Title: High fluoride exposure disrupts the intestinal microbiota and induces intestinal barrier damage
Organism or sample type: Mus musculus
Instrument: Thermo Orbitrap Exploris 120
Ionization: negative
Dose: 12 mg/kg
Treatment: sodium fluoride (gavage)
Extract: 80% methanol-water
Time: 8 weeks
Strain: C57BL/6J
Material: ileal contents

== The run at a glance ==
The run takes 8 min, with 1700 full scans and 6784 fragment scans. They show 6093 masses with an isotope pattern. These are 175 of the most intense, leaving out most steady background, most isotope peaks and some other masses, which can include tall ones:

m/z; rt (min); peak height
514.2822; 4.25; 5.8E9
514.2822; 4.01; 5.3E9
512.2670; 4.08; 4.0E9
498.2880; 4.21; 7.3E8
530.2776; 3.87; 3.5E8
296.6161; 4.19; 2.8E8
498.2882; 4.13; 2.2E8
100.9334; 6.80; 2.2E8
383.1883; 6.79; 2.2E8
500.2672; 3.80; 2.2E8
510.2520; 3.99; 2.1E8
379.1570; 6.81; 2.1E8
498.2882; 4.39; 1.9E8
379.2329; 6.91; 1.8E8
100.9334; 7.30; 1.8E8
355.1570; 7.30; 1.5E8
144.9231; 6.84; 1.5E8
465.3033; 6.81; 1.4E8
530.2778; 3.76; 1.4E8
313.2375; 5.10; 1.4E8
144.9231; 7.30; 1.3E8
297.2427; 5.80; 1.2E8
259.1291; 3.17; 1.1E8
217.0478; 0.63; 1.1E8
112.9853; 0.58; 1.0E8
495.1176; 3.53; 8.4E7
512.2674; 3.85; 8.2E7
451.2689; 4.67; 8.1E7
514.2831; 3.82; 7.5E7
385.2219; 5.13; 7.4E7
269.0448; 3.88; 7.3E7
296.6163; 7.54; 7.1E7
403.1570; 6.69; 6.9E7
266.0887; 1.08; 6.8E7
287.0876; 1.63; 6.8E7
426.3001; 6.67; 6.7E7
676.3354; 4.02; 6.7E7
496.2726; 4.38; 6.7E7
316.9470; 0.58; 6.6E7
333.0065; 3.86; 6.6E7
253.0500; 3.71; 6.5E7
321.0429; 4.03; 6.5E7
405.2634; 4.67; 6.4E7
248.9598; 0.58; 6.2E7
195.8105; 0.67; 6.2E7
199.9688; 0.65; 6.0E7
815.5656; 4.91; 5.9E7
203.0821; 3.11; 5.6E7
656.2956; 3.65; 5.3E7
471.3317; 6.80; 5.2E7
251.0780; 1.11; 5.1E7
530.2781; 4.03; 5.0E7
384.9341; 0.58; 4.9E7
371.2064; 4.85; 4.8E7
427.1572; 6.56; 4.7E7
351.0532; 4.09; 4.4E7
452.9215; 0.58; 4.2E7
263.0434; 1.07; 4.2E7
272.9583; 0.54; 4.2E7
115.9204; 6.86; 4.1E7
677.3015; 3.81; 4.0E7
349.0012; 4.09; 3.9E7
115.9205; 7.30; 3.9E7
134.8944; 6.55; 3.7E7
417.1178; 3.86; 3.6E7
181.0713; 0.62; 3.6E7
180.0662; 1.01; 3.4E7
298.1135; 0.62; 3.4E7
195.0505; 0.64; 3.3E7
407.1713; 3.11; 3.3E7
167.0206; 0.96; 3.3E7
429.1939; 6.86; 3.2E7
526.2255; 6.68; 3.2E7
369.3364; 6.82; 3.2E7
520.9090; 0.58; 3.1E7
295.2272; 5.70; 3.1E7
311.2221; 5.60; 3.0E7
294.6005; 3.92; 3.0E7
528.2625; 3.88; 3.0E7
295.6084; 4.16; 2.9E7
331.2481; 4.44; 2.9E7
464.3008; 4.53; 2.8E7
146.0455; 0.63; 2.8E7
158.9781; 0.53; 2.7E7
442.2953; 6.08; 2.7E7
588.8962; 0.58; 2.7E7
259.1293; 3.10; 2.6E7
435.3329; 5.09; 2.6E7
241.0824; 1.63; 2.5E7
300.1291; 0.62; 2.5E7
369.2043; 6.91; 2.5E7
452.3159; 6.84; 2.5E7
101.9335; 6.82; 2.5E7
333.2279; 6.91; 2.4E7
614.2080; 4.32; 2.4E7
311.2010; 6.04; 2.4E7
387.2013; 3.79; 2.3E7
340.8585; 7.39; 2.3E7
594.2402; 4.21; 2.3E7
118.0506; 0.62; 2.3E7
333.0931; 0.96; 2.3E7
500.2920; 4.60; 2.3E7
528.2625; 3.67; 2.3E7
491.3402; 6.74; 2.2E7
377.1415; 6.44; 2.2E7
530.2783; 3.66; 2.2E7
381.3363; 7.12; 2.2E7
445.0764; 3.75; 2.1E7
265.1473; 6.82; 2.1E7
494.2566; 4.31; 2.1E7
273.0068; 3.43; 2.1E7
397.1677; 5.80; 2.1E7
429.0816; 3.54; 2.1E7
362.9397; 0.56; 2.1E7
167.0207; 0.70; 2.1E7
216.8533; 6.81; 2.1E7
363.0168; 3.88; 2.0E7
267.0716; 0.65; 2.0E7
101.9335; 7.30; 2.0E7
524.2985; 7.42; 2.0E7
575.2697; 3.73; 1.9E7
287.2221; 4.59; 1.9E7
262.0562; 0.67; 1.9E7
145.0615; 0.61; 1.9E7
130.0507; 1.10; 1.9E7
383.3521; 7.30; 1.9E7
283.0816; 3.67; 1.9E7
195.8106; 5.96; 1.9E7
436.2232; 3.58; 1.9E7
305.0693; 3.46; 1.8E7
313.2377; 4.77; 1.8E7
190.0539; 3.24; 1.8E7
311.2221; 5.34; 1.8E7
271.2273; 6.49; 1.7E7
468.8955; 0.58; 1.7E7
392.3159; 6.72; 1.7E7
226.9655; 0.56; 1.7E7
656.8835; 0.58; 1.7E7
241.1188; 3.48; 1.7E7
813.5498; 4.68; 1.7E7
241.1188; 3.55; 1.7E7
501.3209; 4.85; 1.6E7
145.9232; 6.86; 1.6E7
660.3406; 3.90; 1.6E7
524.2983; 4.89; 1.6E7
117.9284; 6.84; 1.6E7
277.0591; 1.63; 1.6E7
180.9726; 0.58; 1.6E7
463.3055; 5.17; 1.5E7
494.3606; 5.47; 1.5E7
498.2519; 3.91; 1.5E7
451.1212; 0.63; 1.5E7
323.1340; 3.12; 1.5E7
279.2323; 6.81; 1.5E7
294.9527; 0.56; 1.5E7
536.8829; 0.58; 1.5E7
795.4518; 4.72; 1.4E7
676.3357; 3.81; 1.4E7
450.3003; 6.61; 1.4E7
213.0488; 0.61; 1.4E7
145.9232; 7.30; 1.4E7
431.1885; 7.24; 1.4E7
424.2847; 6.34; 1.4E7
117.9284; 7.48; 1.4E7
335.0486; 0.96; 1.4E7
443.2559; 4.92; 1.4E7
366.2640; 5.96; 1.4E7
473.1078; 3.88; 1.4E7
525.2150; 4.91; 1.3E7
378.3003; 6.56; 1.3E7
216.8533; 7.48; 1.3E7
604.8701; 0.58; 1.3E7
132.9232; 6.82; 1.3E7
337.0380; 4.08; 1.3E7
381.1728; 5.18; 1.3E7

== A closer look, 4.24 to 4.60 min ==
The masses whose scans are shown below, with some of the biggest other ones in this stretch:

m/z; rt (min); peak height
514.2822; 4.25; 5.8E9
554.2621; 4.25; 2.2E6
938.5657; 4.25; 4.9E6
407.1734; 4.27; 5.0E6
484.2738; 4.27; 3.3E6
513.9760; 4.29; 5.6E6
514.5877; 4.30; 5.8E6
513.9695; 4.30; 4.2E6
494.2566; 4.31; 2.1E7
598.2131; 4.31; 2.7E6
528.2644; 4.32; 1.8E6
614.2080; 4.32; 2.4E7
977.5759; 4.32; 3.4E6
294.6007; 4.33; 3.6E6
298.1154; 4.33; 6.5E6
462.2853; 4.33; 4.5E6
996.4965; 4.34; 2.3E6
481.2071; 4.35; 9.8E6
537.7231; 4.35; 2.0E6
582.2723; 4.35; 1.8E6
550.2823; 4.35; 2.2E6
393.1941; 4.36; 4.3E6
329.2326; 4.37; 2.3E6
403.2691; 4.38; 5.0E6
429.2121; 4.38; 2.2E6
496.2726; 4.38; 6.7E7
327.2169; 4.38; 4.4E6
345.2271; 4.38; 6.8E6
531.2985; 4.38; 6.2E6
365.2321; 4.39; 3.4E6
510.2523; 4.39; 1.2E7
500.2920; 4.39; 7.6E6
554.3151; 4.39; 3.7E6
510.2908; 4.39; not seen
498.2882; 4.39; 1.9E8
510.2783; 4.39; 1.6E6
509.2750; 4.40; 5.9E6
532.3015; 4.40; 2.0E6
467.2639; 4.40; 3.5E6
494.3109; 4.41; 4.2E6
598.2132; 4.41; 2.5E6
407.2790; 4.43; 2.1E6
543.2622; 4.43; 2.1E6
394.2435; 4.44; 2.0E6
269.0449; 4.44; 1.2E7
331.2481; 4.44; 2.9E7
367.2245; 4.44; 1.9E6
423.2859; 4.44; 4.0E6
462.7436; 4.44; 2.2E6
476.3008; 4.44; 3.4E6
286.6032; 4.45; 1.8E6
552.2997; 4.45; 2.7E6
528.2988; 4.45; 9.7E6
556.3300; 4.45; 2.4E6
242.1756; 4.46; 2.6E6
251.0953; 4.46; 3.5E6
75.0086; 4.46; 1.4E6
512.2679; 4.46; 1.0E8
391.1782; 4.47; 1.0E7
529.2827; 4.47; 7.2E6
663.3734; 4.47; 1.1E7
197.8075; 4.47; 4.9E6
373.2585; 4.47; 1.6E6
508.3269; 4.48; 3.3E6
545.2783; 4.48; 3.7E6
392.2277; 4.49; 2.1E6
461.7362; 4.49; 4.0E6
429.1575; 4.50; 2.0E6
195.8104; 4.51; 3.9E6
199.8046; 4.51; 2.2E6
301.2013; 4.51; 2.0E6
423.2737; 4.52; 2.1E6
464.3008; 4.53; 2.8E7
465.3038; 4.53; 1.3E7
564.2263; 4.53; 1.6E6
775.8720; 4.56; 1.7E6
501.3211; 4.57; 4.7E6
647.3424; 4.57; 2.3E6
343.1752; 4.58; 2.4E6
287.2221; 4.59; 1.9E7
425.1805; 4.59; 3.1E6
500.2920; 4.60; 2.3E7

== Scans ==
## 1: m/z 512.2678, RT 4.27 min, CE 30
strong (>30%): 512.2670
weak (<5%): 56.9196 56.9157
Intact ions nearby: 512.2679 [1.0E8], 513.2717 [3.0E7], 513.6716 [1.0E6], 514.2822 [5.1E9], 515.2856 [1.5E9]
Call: Ion formula probably C26H42NO7S-. This ion alone may not settle the call.

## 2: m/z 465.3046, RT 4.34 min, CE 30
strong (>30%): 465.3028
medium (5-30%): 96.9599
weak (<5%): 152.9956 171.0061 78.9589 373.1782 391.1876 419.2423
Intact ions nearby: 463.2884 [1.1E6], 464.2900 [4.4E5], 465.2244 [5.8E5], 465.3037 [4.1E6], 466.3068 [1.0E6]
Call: [M-H]- of C27H46O4S; probably cholesterol sulfate, CC(C)CCCC(C)C1CCC2C3CC=C4CC(OS(=O)(=O)O)CCC4(C)C3CCC12C or a near isomer.

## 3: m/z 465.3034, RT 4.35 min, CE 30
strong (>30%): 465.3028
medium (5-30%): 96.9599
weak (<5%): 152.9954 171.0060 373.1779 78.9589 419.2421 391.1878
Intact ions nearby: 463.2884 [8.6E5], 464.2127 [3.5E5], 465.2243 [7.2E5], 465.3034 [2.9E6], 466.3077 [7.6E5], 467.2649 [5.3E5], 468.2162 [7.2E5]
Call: [M-H]- of C27H46O4S; probably cholesterol sulfate, CC(C)CCCC(C)C1CCC2C3CC=C4CC(OS(=O)(=O)O)CCC4(C)C3CCC12C or a near isomer.

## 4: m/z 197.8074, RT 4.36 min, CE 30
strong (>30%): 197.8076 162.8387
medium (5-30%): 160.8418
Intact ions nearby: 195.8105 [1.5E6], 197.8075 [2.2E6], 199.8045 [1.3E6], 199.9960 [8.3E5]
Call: Reads as inorganic or metal-containing ion.

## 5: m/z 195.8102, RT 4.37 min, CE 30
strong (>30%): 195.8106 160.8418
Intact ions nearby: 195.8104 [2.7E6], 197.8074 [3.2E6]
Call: Reads as inorganic or metal-containing ion.

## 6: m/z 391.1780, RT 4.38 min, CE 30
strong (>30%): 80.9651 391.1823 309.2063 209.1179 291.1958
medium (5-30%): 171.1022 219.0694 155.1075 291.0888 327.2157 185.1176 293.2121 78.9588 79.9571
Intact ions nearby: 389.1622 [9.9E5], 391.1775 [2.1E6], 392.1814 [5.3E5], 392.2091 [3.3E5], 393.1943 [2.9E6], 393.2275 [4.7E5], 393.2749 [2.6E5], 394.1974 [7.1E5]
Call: Formula candidates: C18H31O7S-, score 0.09. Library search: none.

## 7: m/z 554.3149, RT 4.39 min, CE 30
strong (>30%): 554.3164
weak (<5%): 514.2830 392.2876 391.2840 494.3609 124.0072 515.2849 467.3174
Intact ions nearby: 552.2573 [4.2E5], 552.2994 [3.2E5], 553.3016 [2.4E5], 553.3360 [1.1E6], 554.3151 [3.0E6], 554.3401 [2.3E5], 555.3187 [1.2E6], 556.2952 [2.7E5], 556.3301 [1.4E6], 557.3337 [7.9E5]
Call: Likely formula C29H49NO7S ([M-H]-, ion C29H48NO7S-). This scan alone may not settle the call.
Peak formulas, by exact mass:
554.3164: C29H48NO7S- (precursor)
514.2830: C26H44NO7S- (loss of C3H4)
391.2840: C24H39O4-
124.0072: C2H6NO3S-

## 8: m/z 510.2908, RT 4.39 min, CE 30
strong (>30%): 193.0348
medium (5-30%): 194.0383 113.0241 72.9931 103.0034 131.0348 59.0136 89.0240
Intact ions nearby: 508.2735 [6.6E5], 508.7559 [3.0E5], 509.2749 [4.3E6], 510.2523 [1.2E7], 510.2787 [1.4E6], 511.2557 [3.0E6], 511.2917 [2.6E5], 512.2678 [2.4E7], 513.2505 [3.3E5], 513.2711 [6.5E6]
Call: Ion formula probably C23H44NO11-.
Peak formulas, by exact mass:
193.0348: C6H9O7-
131.0348: C5H7O4-
113.0241: C5H5O3-
103.0034: C3H3O4-
89.0240: C3H5O3-
72.9931: C2HO3-
59.0136: C2H3O2-

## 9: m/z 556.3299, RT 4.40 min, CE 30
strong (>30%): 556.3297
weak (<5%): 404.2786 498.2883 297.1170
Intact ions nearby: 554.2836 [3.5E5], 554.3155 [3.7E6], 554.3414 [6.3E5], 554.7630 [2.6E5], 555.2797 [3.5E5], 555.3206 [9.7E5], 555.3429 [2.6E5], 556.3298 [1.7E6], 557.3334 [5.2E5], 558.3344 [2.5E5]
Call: Ion formula probably C29H50NO7S-. This ion alone may not settle the call.
Peak formulas, by exact mass:
556.3297: C29H50NO7S- (precursor)
498.2883: C26H44NO6S- (loss of C3H6O)
404.2786: C24H38NO4-

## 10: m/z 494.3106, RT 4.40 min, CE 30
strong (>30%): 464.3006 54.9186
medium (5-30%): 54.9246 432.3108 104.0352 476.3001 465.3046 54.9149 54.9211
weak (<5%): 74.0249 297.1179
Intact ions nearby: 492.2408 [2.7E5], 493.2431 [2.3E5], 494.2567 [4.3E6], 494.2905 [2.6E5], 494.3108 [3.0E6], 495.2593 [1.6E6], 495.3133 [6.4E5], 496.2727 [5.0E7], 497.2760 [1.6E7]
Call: [M-H]- of C27H45NO7; probably Ser-CA, CC(CCC(=O)NC(CO)C(=O)O)C1CCC2C3C(O)CC4CC(O)CCC4(C)C3CC(O)C12C or a near isomer. The spectrum may be mixed.
Peak formulas, by exact mass:
476.3001: C27H42NO6- (loss of H2O)
464.3006: C26H42NO6- (loss of CH2O)
432.3108: C26H42NO4- (loss of CH2O3)
104.0352: C3H6NO3-
74.0249: C2H4NO2-

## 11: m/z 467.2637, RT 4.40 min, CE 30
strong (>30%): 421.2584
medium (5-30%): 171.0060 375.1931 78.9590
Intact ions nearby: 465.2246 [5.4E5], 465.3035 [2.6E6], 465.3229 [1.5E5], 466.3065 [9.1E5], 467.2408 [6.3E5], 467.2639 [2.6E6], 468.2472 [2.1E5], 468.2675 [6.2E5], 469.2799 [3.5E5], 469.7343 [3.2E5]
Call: Ion formula probably C25H39O8-. This ion alone may not settle the call.
Peak formulas, by exact mass:
421.2584: C24H37O6- (loss of CH2O2)

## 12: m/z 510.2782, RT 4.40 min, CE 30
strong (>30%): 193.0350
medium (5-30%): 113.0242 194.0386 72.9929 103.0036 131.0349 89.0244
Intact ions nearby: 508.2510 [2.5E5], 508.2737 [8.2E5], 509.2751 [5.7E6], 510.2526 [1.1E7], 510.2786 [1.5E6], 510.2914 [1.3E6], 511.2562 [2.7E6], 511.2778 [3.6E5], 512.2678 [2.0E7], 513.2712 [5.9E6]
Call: No formula scored well. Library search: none. The spectrum may be mixed.

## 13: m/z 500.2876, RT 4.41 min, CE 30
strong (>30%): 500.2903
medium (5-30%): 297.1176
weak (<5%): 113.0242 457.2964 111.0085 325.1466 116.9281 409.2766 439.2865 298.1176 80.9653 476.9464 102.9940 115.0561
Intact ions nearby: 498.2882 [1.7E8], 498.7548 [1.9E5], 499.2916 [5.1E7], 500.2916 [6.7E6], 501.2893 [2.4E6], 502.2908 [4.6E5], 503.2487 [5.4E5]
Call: No formula scored well. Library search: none.

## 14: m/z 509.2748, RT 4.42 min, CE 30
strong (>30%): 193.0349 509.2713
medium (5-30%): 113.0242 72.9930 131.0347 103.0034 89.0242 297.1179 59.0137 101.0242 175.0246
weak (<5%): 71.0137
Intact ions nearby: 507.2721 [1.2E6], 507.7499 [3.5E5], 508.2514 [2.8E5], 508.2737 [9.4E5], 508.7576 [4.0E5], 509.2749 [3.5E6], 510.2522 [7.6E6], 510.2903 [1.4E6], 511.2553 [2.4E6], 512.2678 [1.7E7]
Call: Ion formula probably C27H41O9-. This ion alone may not settle the call.
Peak formulas, by exact mass:
509.2713: C27H41O9- (precursor)
297.1179: C11H21O9-
193.0349: C6H9O7-
175.0246: C6H7O6-
131.0347: C5H7O4-
113.0242: C5H5O3-
103.0034: C3H3O4-
101.0242: C4H5O3-
89.0242: C3H5O3-
72.9930: C2HO3-
71.0137: C3H3O2-
59.0137: C2H3O2-

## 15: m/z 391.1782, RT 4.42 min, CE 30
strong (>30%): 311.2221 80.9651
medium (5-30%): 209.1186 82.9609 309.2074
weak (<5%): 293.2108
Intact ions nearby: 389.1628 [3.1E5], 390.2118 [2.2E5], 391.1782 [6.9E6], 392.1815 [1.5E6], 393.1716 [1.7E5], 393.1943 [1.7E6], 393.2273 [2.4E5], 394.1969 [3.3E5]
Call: Likely formula C18H32O7S ([M-H]-, ion C18H31O7S-). This scan alone may not settle the call.
Peak formulas, by exact mass:
311.2221: C18H31O4- (loss of SO3)
293.2108: C18H29O3- (loss of H2O4S)
209.1186: C12H17O3-
80.9651: HO3S-

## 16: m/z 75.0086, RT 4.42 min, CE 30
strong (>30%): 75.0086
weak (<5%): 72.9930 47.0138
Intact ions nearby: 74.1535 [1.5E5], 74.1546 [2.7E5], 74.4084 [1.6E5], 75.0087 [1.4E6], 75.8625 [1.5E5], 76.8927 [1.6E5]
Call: Ion formula probably C2H3O3-. May be an in-source fragment.

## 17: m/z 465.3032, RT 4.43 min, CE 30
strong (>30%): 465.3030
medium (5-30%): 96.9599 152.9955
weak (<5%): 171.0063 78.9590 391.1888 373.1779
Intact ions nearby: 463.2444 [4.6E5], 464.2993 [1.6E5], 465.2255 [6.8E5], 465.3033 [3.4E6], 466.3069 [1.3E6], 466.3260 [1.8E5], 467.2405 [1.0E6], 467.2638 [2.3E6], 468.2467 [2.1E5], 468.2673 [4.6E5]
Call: Composition C26H42NO6-; not identified further. What was isolated is the M+1 isotope of that ion.

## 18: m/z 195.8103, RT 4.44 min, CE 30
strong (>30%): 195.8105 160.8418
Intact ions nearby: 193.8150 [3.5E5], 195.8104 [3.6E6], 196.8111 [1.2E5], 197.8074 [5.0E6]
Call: Reads as inorganic or metal-containing ion.

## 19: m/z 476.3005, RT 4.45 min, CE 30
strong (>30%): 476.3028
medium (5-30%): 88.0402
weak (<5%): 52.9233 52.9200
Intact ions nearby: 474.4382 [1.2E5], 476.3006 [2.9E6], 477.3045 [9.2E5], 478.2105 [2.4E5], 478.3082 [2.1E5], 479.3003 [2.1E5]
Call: Likely formula C27H43NO6 ([M-H]-, ion C27H42NO6-). Class: Steroids and steroid derivatives.
Ranked candidates for C27H43NO6 [M-H]-:
CC(NC(=O)CCC(C)C1CCC2C3C(O)CC4CC(O)CCC4(C)C3CC(=O)C12C)C(=O)O (in silico) (0.09)
CC(CCC(=O)N(C)CC(=O)O)C1CCC2C3C(O)CC4CC(=O)CCC4(C)C3CC(O)C12C (in silico) (0.03)
CC(NC(=O)CCC(C)C1CCC2C3C(=O)C(O)C4CC(O)CCC4(C)C3CCC12C)C(=O)O (in silico) (0.03)
other (0.85)
Peak formulas, by exact mass:
476.3028: C27H42NO6- (precursor)
88.0402: C3H6NO2-

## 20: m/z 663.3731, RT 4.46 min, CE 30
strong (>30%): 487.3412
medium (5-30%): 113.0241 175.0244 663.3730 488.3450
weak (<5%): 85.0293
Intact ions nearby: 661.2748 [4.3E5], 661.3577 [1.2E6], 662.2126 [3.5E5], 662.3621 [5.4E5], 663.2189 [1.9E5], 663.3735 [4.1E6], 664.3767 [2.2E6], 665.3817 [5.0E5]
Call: Likely formula C36H56O11 ([M-H]-, ion C36H55O11-). Class: Prenol lipids.
Peak formulas, by exact mass:
663.3730: C36H55O11- (precursor)
487.3412: C30H47O5-
175.0244: C6H7O6-
113.0241: C5H5O3-
85.0293: C4H5O2-

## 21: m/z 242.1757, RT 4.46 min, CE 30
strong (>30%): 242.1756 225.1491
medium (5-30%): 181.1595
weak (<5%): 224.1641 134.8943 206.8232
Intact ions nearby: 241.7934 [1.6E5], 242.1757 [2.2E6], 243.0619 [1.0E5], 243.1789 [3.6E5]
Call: Likely formula C13H25NO3 ([M-H]-, ion C13H24NO3-).
Ranked candidates for C13H25NO3 [M-H]-:
13-amino-13-oxotridecanoic acid, NC(=O)CCCCCCCCCCCC(=O)O (in silico) (0.17)
other (0.83)
Peak formulas, by exact mass:
242.1756: C13H24NO3- (precursor)
225.1491: C13H21O3- (loss of NH3)
224.1641: C13H22NO2- (loss of H2O)
181.1595: C12H21O- (loss of CH3NO2)

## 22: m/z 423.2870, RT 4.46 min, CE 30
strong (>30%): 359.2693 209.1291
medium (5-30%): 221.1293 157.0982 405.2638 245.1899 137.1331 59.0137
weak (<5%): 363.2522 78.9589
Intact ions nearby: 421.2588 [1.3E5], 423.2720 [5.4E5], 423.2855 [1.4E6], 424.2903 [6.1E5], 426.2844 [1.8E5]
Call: No formula scored well. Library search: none.

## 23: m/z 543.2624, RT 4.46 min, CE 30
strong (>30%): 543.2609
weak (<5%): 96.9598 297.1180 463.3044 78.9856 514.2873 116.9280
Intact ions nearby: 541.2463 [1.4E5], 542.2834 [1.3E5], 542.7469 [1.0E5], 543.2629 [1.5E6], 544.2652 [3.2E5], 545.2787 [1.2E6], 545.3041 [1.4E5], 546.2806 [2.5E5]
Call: Likely formula C27H44O9S ([M-H]-, ion C27H43O9S-). This scan alone may not settle the call.
Peak formulas, by exact mass:
543.2609: C27H43O9S- (precursor)
463.3044: C27H43O6- (loss of SO3)
297.1180: C11H21O9-
96.9598: HO4S-
78.9856: CH3O2S-

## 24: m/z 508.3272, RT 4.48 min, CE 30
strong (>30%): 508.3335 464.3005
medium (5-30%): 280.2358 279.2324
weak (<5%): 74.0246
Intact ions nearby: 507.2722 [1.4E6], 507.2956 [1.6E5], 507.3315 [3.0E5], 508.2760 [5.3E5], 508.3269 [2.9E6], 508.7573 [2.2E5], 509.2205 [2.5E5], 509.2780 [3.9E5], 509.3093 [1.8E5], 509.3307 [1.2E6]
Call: Formula candidates: C28H46NO7-, score 0.78. Top candidate: [M-H]- of C28H47NO7. If C28H46NO7-: assigned ions: 464.3005 C26H42NO6-, 279.2324 C18H31O2-, 74.0246 C2H4NO2-. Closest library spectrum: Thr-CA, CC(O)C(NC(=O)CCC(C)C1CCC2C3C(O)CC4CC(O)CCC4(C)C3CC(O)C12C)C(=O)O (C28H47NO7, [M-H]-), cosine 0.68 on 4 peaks; too weak to name it.

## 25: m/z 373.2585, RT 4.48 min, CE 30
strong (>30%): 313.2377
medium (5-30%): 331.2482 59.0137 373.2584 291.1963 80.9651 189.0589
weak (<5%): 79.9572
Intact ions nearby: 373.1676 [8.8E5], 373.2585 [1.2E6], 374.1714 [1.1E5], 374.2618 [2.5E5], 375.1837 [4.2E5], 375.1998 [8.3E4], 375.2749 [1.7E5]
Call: Composition C20H37O6-; not identified further.
Peak formulas, by exact mass:
373.2584: C20H37O6- (precursor)
331.2482: C18H35O5- (loss of C2H2O)
313.2377: C18H33O4- (loss of C2H4O2)
291.1963: C18H27O3-
59.0137: C2H3O2-

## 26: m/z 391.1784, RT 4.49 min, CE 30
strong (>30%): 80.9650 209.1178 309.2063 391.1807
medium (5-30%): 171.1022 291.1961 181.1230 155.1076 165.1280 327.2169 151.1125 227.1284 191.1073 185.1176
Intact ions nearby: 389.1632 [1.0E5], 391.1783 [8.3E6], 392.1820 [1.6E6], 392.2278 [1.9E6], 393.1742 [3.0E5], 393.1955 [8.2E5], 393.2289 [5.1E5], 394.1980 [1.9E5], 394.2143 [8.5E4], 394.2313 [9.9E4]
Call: Composition C18H31O7S-; not identified further.
Peak formulas, by exact mass:
391.1807: C18H31O7S- (precursor)
327.2169: C18H31O5- (loss of O2S)
309.2063: C18H29O4- (loss of H2O3S)
291.1961: C18H27O3-
227.1284: C12H19O4-
209.1178: C12H17O3-
191.1073: C12H15O2-
185.1176: C10H17O3-
181.1230: C11H17O2-
171.1022: C9H15O3-
165.1280: C11H17O-
155.1076: C9H15O2-
151.1125: C10H15O-
80.9650: HO3S-

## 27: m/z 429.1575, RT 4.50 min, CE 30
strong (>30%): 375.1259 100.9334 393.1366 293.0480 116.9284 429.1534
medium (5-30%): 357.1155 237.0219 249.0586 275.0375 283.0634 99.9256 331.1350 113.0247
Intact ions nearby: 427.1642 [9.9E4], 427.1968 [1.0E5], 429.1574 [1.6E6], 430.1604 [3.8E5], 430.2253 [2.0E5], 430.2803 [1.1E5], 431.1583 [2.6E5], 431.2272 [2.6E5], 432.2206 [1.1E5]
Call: Mass differences fit 2 H2O to 393.1366, 3 H2O to 375.1259. No formula scored well. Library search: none.

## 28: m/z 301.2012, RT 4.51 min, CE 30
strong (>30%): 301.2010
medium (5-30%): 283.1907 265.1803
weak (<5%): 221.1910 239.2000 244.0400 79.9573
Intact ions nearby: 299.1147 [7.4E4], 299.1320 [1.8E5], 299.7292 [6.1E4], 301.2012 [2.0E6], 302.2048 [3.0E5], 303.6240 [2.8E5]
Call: Likely formula C16H30O5 ([M-H]-, ion C16H29O5-).
Ranked candidates for C16H30O5 [M-H]-:
5-hydroxyhexadecanedioic acid, O=C(O)CCCCCCCCCCC(O)CCCC(=O)O (0.10)
4-hydroxyhexadecanedioic acid, O=C(O)CCCCCCCCCCCC(O)CCC(=O)O (0.04)
xi-8-Hydroxyhexadecanedioic acid, O=C(O)CCCCCCCC(O)CCCCCCC(=O)O (0.04)
O=C(O)CCCCCCCCCC(O)CCCCC(=O)O (in silico) (0.04)
xi-7-Hydroxyhexadecanedioic acid, O=C(O)CCCCCCCCC(O)CCCCCC(=O)O (0.03)
other (0.75)
Peak formulas, by exact mass:
301.2010: C16H29O5- (precursor)
283.1907: C16H27O4- (loss of H2O)
265.1803: C16H25O3- (loss of 2 H2O)
221.1910: C15H25O- (loss of CH4O4)

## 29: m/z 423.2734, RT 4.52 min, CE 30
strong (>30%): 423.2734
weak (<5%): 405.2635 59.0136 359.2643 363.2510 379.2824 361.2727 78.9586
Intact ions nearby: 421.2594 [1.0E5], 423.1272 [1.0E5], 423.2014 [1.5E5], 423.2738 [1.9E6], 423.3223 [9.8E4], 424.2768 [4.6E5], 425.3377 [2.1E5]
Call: Composition C24H39O6-; not identified further.
Peak formulas, by exact mass:
423.2734: C24H39O6- (precursor)
405.2635: C24H37O5- (loss of H2O)
59.0136: C2H3O2-

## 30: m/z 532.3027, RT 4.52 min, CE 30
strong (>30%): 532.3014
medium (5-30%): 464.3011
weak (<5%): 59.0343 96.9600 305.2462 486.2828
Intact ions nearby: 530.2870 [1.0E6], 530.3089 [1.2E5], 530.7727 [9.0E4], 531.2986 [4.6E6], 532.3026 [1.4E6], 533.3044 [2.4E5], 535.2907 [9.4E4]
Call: Ion formula probably C27H47ClNO7-. This ion alone may not settle the call.
Peak formulas, by exact mass:
532.3014: C27H47ClNO7- (precursor)
464.3011: C26H42NO6-

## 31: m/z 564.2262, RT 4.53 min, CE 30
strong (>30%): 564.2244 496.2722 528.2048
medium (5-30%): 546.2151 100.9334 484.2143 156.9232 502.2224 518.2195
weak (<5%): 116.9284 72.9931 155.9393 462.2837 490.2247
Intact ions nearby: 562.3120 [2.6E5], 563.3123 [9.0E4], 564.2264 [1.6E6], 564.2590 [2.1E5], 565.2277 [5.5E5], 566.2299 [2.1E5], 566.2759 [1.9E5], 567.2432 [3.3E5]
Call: Mass differences fit H2O to 546.2151, 2 H2O to 528.2048. No formula scored well. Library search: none.

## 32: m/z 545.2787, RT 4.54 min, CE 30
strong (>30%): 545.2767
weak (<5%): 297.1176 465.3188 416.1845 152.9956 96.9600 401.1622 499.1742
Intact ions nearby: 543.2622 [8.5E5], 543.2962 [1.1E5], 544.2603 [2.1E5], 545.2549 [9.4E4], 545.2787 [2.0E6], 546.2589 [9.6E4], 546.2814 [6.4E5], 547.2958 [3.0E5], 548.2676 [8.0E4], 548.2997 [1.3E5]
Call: Composition C27H45O9S-; not identified further. This scan alone may not settle the call.

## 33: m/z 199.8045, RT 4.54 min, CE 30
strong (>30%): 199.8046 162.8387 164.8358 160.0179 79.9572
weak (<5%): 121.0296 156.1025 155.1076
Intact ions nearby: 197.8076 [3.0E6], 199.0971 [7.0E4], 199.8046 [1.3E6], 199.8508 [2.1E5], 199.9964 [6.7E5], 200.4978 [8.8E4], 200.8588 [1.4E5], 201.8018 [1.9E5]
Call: Reads as inorganic or metal-containing ion.

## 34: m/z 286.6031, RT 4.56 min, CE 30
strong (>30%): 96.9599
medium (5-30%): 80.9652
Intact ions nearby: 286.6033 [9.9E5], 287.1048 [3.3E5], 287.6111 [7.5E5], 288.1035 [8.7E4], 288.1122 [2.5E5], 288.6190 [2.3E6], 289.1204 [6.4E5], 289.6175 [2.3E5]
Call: Reads as inorganic or metal-containing ion.

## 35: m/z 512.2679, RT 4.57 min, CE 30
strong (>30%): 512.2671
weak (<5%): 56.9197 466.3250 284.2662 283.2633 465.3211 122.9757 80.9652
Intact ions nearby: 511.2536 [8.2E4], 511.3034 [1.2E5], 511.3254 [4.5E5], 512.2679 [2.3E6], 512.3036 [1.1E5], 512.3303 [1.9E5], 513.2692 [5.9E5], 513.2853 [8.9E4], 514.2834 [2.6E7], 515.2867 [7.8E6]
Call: Ion formula probably C26H42NO7S-. May be an in-source fragment.

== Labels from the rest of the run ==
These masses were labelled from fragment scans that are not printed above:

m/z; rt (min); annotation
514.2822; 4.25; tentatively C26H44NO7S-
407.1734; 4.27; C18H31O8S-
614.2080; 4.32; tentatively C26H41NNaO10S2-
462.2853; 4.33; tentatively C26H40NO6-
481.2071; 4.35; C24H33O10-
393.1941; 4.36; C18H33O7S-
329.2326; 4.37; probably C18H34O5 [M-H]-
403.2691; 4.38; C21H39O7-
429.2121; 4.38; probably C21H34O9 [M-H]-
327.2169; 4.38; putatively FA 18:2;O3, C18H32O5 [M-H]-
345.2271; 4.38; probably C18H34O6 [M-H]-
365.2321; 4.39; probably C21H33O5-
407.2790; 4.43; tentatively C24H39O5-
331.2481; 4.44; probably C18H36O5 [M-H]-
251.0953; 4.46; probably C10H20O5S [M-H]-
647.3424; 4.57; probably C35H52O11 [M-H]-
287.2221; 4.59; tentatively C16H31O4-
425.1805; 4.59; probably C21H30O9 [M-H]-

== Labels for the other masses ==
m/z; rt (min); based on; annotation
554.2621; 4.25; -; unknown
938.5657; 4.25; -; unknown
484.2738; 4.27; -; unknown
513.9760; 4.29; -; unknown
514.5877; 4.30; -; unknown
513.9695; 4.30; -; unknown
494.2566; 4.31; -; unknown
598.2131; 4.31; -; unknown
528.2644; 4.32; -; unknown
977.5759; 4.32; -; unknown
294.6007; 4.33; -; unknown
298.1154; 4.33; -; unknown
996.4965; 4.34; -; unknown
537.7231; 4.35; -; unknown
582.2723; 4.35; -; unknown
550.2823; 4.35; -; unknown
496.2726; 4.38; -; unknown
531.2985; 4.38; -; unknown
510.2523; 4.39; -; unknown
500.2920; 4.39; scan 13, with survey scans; probably an isotope peak of 498.2882
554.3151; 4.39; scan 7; probably C29H49NO7S [M-H]-
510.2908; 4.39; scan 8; tentatively C23H44NO11- (not in the survey scan, so doubtful)
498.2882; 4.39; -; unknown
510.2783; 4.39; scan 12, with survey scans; probably an isotope peak of 509.2750
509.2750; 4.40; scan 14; tentatively C27H41O9-
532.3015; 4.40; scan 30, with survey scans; probably an isotope peak of 531.2985, and not the ion that its scan alone suggests
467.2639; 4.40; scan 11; tentatively C25H39O8-
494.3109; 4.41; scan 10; likely Ser-CA or an isomer, C27H45NO7 [M-H]- (the spectrum may be mixed)
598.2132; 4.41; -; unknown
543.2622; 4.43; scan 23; probably C27H44O9S [M-H]-
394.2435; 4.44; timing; probably [M+NO3]- of the molecule that gives 331.2481 (C18H36O5)
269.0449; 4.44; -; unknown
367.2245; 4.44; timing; probably [M+Cl]- of the molecule that gives 331.2481 (C18H36O5)
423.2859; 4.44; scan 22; unknown
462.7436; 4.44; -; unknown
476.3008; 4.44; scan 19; probably C27H43NO6 [M-H]-
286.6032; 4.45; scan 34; probably an inorganic or metal-containing ion
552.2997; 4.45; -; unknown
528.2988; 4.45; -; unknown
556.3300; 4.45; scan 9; tentatively C29H50NO7S-
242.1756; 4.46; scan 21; probably C13H25NO3 [M-H]-
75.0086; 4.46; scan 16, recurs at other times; tentatively C2H3O3- (perhaps background, or a peak's tail)
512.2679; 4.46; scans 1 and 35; tentatively C26H42NO7S-
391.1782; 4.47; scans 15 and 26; probably C18H32O7S [M-H]-
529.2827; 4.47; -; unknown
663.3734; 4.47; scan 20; probably C36H56O11 [M-H]-
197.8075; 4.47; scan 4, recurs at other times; probably an inorganic or metal-containing ion (perhaps background, or a peak's tail)
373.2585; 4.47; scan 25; C20H37O6-
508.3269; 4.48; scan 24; unknown
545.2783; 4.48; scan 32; probably C27H45O9S-
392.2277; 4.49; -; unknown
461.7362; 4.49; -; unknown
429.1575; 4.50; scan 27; unknown
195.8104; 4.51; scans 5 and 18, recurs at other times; probably an inorganic or metal-containing ion (perhaps background, or a peak's tail)
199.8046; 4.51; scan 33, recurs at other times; probably an inorganic or metal-containing ion (perhaps background, or a peak's tail)
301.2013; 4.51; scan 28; probably C16H30O5 [M-H]-
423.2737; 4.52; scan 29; C24H39O6-
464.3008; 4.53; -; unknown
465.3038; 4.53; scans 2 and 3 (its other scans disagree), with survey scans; probably an isotope peak of 464.3008, and not the ion that its scan alone suggests
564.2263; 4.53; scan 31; unknown
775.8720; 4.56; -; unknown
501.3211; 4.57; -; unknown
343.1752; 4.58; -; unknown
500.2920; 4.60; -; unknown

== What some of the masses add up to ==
- At 4.44 min, 3 masses probably come from one molecule, C18H36O5: 331.2481 [M-H]-, 367.2245 [M+Cl]- and 394.2435 [M+NO3]-.